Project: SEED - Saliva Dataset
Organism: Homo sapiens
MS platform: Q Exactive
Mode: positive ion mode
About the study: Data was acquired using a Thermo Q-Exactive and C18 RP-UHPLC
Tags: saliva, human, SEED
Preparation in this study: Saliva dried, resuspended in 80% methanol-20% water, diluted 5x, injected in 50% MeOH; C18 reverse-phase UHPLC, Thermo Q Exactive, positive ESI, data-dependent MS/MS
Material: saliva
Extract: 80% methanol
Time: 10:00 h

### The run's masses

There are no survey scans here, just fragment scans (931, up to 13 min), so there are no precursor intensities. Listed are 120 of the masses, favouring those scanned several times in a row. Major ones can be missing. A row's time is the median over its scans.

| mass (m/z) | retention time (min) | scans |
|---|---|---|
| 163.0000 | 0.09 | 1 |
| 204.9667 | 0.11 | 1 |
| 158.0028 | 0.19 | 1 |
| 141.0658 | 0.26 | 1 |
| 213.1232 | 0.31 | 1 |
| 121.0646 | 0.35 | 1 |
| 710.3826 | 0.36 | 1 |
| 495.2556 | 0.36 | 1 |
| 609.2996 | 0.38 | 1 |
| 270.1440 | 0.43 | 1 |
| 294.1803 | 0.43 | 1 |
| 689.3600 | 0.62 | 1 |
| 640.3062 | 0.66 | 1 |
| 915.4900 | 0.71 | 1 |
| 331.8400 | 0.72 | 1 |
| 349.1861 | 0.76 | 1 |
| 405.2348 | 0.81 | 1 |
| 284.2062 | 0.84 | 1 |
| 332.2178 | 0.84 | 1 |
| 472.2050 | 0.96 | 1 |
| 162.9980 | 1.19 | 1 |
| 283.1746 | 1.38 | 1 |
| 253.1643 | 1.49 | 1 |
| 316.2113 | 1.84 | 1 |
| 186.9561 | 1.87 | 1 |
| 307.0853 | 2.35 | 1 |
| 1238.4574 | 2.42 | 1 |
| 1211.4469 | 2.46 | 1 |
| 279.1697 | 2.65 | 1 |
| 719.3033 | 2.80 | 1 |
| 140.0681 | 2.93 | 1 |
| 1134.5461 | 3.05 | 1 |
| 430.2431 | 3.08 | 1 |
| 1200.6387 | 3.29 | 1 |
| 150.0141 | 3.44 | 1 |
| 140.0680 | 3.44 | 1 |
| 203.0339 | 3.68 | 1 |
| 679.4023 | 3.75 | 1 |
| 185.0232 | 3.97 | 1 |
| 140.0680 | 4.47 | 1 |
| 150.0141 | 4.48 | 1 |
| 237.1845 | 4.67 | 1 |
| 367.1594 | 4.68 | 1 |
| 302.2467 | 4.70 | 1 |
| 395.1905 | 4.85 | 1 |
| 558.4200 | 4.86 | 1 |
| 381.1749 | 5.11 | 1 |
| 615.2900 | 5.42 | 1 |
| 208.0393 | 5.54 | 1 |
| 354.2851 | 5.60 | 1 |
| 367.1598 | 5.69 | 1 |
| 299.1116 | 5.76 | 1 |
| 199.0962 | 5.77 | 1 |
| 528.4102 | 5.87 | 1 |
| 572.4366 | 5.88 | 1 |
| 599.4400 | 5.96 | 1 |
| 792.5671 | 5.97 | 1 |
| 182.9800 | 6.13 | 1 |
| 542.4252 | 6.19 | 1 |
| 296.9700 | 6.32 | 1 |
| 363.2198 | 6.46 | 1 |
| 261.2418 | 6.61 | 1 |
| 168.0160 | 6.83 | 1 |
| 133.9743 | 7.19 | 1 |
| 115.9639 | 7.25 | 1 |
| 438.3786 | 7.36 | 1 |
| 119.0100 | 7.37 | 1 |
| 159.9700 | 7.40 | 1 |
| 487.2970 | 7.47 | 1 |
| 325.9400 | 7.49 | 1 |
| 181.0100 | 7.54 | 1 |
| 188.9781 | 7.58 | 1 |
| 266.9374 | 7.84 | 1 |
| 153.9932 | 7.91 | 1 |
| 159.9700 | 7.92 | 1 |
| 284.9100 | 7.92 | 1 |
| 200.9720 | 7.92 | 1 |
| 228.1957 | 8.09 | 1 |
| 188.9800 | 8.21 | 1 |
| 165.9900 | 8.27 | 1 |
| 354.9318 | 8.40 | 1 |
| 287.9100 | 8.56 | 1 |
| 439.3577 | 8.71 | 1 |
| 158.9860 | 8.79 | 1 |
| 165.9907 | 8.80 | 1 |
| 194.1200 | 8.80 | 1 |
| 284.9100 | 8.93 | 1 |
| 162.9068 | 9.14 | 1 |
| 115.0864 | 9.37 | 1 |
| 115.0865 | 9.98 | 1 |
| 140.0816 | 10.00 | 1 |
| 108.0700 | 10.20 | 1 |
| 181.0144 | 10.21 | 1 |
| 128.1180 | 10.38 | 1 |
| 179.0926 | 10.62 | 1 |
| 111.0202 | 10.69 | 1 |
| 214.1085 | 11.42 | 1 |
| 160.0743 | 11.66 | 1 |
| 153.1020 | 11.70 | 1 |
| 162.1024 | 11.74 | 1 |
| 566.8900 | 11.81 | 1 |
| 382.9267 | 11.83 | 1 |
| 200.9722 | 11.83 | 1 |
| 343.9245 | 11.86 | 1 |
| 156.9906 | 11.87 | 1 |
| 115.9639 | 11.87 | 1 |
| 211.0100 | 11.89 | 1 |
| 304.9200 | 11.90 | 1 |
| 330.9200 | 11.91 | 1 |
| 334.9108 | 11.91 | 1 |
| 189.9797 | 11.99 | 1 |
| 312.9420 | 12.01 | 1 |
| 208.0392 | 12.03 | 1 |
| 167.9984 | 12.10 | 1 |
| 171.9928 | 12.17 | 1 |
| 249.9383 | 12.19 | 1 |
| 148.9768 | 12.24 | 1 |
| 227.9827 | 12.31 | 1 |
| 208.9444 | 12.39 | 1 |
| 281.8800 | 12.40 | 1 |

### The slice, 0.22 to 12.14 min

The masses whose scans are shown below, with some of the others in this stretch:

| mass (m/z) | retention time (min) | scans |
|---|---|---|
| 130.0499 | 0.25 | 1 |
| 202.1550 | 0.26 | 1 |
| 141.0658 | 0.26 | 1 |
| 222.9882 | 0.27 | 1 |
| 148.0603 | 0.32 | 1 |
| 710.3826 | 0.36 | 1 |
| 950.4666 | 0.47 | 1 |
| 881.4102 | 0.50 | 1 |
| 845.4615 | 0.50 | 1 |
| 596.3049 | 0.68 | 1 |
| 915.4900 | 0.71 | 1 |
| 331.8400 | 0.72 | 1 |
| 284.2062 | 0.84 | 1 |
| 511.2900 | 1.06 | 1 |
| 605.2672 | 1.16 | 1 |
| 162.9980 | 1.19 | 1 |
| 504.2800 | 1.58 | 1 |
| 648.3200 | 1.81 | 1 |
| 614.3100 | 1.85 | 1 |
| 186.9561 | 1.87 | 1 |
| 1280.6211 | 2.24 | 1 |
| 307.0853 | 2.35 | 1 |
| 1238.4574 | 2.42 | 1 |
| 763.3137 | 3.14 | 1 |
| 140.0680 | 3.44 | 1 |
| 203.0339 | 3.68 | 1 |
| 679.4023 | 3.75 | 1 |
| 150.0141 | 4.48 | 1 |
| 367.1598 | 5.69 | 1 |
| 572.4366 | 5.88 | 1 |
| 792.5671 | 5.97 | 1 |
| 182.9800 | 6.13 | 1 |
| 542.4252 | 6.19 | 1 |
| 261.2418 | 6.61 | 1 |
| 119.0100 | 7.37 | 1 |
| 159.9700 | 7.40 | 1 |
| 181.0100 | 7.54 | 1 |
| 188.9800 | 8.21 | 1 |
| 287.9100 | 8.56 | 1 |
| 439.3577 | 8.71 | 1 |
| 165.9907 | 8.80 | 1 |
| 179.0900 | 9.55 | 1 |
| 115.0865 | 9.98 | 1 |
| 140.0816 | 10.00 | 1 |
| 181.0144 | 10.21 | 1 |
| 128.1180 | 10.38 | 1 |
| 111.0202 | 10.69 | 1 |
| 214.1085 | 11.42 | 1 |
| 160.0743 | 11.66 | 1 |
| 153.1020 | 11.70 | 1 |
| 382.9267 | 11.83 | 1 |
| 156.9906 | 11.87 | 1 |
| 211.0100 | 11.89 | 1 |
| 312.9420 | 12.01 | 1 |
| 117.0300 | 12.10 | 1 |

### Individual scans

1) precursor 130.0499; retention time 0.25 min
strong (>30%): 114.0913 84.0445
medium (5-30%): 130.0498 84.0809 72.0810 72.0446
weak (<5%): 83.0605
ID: Best ion formula, uncertain: C5H8NO3+.

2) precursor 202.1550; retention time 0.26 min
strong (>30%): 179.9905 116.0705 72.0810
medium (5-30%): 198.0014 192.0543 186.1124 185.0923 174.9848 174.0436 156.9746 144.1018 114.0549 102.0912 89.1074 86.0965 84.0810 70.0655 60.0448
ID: Best ion formula, uncertain: C9H20N3O2+. Estimated probability 0.64.
Peak assignments:
- m/z 60.0448 C2H6NO+
- m/z 70.0655 C4H8N+
- m/z 72.0810 C4H10N+
- m/z 84.0810 C5H10N+
- m/z 86.0965 C5H12N+
- m/z 89.1074 C4H13N2+
- m/z 102.0912 C5H12NO+
- m/z 114.0549 C5H8NO2+ (C4H12N2 lost)
- m/z 116.0705 C5H10NO2+ (C4H10N2 lost)
- m/z 144.1018 C7H14NO2+ (C2H6N2 lost)

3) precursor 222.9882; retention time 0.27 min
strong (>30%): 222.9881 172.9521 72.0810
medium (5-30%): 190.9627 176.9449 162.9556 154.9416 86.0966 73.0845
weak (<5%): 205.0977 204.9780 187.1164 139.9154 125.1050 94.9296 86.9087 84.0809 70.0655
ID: Losses from the precursor: CH4O to 190.9627. No confident formula. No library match.

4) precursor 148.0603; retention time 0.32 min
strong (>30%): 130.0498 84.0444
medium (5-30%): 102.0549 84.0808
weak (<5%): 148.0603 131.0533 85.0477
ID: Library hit: glutamic acid; C5H9NO4; [M+H]+; NC(CCC(=O)O)C(=O)O. Regioisomers cannot be ruled out by MS2. (Organic acids and derivatives > Carboxylic acids and derivatives).
Peak assignments:
- m/z 84.0444 C4H6NO+ (CH2O2 + H2O lost)
- m/z 102.0549 C4H8NO2+ (CH2O2 lost)
- m/z 130.0498 C5H8NO3+ (H2O lost)
- m/z 148.0603 C5H10NO4+ (precursor)

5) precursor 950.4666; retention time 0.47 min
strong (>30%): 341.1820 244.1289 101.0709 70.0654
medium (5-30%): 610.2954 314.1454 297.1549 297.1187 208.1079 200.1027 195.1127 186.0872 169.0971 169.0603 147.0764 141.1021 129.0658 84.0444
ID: Small ions: 169.0971 C8H13N2O2+, 169.0603 C7H9N2O3+, 147.0764 C5H11N2O3+, 141.1021 C7H13N2O+, 129.0658 C5H9N2O2+, 101.0709 C4H9N2O+, 84.0444 C4H6NO+, 70.0654 C4H8N+. No confident formula. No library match.

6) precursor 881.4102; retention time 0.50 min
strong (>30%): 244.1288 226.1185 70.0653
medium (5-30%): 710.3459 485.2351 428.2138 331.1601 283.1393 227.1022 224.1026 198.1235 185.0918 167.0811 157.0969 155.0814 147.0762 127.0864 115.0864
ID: C36H57N12O14+; most likely C36H56N12O14 as [M+H]+. No structure assigned. Estimated probability 0.82.
Peak assignments:
- m/z 70.0653 C4H8N+
- m/z 115.0864 C5H11N2O+
- m/z 127.0864 C6H11N2O+
- m/z 147.0762 C5H11N2O3+
- m/z 155.0814 C7H11N2O2+
- m/z 157.0969 C7H13N2O2+
- m/z 167.0811 C8H11N2O2+
- m/z 185.0918 C8H13N2O3+
- m/z 198.1235 C9H16N3O2+
- m/z 224.1026 C10H14N3O3+
- m/z 226.1185 C10H16N3O3+
- m/z 227.1022 C10H15N2O4+
- m/z 244.1288 C10H18N3O4+
- m/z 710.3459 C30H48N9O11+

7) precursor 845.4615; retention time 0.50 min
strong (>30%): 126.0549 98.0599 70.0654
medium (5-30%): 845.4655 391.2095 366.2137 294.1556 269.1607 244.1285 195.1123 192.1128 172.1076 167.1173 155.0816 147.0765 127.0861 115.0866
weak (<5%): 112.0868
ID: Small ions: 172.1076 C7H14N3O2+, 155.0816 C7H11N2O2+, 147.0765 C5H11N2O3+, 127.0861 C6H11N2O+, 126.0549 C6H8NO2+, 115.0866 C5H11N2O+, 98.0599 C5H8NO+, 70.0654 C4H8N+. No confident formula. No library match.

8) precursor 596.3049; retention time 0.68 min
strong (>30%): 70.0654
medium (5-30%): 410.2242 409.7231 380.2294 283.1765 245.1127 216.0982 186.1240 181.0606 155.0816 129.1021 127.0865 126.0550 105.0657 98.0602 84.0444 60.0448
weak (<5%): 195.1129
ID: Small ions: 155.0816 C7H11N2O2+, 129.1021 C6H13N2O+, 127.0865 C6H11N2O+, 126.0550 C6H8NO2+, 105.0657 C3H9N2O2+, 98.0602 C5H8NO+, 84.0444 C4H6NO+, 70.0654 C4H8N+, 60.0448 C2H6NO+. No confident formula. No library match.

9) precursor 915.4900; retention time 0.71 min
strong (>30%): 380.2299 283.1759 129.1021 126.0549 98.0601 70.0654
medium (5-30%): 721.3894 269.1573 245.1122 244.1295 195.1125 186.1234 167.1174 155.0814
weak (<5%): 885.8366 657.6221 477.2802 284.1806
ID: Small ions: 167.1174 C9H15N2O+, 155.0814 C7H11N2O2+, 129.1021 C6H13N2O+, 126.0549 C6H8NO2+, 98.0601 C5H8NO+, 70.0654 C4H8N+. No confident formula. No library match.

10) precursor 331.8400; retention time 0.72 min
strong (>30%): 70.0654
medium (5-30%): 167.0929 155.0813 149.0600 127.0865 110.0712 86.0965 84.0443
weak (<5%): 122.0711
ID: Small ions: 127.0865 C6H11N2O+, 110.0712 C5H8N3+, 86.0965 C5H12N+, 84.0443 C4H6NO+, 70.0654 C4H8N+. No confident formula. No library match.

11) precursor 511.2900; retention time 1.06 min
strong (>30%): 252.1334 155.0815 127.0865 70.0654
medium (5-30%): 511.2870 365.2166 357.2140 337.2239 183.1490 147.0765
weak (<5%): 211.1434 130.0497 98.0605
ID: Small ions: 155.0815 C7H11N2O2+, 147.0765 C5H11N2O3+, 127.0865 C6H11N2O+, 70.0654 C4H8N+. No confident formula. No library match.

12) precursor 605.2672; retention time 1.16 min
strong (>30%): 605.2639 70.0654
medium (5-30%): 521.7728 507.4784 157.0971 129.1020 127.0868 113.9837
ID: Small ions: 157.0971 C7H13N2O2+, 129.1020 C6H13N2O+, 127.0868 C6H11N2O+, 70.0654 C4H8N+. No confident formula. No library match.

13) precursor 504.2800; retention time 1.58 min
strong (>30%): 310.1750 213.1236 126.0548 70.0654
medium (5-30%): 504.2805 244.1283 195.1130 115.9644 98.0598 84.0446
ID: Tentatively O=C(O)C1CCCN1C(=O)C1CCCN1C(=O)C1CCCN1C(=O)C1CCCN1C(=O)C1CCCN1 or a related isomer (C25H37N5O6, [M+H]+). Estimated probability 0.53.
Peak assignments:
- m/z 70.0654 C4H8N+
- m/z 84.0446 C4H6NO+
- m/z 98.0598 C5H8NO+
- m/z 126.0548 C6H8NO2+
- m/z 195.1130 C10H15N2O2+
- m/z 213.1236 C10H17N2O3+
- m/z 244.1283 C10H18N3O4+
- m/z 310.1750 C15H24N3O4+
- m/z 504.2805 C25H38N5O6+ (precursor)
Candidates for C25H37N5O6 [M+H]+, with the chance of each:
- O=C(O)C1CCCN1C(=O)C1CCCN1C(=O)C1CCCN1C(=O)C1CCCN1C(=O)C1CCCN1, p=0.46
- not listed, p=0.54

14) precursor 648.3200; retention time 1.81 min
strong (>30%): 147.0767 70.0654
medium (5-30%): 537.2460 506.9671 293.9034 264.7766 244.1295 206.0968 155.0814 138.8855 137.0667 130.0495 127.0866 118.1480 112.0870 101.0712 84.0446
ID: Small ions: 155.0814 C7H11N2O2+, 147.0767 C5H11N2O3+, 130.0495 C5H8NO3+, 127.0866 C6H11N2O+, 112.0870 C5H10N3+, 101.0712 C4H9N2O+, 84.0446 C4H6NO+, 70.0654 C4H8N+. No confident formula. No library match.

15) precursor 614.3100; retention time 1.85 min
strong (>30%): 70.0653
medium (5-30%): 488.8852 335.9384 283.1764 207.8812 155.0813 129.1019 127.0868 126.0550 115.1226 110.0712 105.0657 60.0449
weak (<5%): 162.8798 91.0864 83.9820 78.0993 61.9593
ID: Small ions: 155.0813 C7H11N2O2+, 129.1019 C6H13N2O+, 127.0868 C6H11N2O+, 126.0550 C6H8NO2+, 115.1226 C6H15N2+, 110.0712 C5H8N3+, 105.0657 C3H9N2O2+, 70.0653 C4H8N+, 60.0449 C2H6NO+. No confident formula. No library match.

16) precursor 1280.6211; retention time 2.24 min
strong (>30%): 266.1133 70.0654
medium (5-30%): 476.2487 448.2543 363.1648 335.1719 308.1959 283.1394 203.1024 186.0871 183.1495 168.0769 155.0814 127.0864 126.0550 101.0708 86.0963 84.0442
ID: Small ions: 168.0769 C7H10N3O2+, 155.0814 C7H11N2O2+, 127.0864 C6H11N2O+, 126.0550 C6H8NO2+, 101.0708 C4H9N2O+, 86.0963 C5H12N+, 84.0442 C4H6NO+, 70.0654 C4H8N+. No confident formula. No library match.

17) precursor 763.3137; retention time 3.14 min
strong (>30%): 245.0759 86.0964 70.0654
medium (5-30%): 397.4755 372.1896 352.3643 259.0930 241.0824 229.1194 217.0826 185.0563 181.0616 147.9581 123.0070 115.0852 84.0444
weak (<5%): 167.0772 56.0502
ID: Small ions: 86.0964 C5H12N+, 84.0444 C4H6NO+, 70.0654 C4H8N+. No confident formula. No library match.

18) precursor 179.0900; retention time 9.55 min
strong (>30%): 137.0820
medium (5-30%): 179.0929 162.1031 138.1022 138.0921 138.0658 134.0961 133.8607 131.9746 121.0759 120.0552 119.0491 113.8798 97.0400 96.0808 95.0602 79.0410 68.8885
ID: Small ions: 137.0820 C6H9N4+, 97.0400 C4H5N2O+, 95.0602 C5H7N2+. No confident formula. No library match.

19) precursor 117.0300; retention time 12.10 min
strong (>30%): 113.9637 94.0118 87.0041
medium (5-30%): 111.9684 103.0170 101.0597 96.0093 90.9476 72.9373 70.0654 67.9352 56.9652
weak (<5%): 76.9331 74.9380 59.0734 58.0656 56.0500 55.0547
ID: No confident formula. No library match.

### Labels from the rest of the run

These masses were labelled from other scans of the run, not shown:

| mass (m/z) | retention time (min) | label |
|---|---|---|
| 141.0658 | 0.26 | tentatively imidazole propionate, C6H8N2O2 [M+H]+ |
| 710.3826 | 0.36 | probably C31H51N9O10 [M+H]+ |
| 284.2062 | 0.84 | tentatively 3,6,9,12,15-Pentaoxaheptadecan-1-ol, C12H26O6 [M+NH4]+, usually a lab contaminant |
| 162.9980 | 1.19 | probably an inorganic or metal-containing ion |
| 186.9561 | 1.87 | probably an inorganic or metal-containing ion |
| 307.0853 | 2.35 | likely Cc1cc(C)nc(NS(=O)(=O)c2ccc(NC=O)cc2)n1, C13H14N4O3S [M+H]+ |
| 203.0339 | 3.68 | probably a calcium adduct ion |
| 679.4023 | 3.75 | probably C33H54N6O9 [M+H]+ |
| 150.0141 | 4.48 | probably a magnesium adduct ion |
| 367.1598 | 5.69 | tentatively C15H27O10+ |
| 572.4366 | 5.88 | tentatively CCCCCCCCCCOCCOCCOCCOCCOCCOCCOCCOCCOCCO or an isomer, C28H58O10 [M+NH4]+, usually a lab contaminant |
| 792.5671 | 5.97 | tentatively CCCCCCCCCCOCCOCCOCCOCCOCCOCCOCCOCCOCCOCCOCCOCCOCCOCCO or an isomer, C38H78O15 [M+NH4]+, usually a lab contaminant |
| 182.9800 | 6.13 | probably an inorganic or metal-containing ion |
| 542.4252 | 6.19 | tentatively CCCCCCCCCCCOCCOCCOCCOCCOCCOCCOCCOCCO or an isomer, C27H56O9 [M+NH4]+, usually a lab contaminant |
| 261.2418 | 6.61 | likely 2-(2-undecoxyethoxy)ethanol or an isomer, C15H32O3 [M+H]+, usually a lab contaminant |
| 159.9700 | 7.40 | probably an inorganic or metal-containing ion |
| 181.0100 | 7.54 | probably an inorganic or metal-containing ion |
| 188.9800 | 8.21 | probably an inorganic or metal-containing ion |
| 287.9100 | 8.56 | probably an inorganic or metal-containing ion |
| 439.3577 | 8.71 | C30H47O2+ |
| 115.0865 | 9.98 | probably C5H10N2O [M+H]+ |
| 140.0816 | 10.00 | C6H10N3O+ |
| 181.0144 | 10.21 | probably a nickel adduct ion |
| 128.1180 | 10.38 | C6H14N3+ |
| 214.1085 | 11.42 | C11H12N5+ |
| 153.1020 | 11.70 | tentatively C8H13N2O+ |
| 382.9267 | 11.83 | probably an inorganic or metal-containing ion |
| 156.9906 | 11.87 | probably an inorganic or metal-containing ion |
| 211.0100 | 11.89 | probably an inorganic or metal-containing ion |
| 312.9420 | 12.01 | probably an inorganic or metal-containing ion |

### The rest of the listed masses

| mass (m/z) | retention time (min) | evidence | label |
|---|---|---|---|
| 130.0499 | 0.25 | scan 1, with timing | probably [M+H-H2O]+ of the molecule that gives 148.0603 (putatively glutamic acid) |
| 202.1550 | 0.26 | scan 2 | tentatively C9H20N3O2+ |
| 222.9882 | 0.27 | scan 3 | not assigned |
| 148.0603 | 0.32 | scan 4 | putatively glutamic acid, C5H9NO4 [M+H]+ |
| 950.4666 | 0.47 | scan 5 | not assigned |
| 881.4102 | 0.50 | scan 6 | probably C36H56N12O14 [M+H]+ |
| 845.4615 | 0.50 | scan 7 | not assigned |
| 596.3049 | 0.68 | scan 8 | not assigned |
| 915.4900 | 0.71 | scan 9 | not assigned |
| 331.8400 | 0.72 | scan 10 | not assigned |
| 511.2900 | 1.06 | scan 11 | not assigned |
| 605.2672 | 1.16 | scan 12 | not assigned |
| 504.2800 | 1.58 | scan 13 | tentatively O=C(O)C1CCCN1C(=O)C1CCCN1C(=O)C1CCCN1C(=O)C1CCCN1C(=O)C1CCCN1 or an isomer, C25H37N5O6 [M+H]+ |
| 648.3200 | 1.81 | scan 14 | not assigned |
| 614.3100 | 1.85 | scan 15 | not assigned |
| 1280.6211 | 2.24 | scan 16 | not assigned |
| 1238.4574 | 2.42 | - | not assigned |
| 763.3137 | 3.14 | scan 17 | not assigned |
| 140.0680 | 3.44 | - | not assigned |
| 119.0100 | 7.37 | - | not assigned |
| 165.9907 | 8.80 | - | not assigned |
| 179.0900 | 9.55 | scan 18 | not assigned |
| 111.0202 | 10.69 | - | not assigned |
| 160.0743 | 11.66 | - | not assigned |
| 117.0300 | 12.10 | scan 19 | not assigned |

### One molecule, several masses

- At 0.32 min, 2 masses probably come from one molecule, putatively glutamic acid (C5H9NO4): 148.0603 [M+H]+ and 130.0499 [M+H-H2O]+.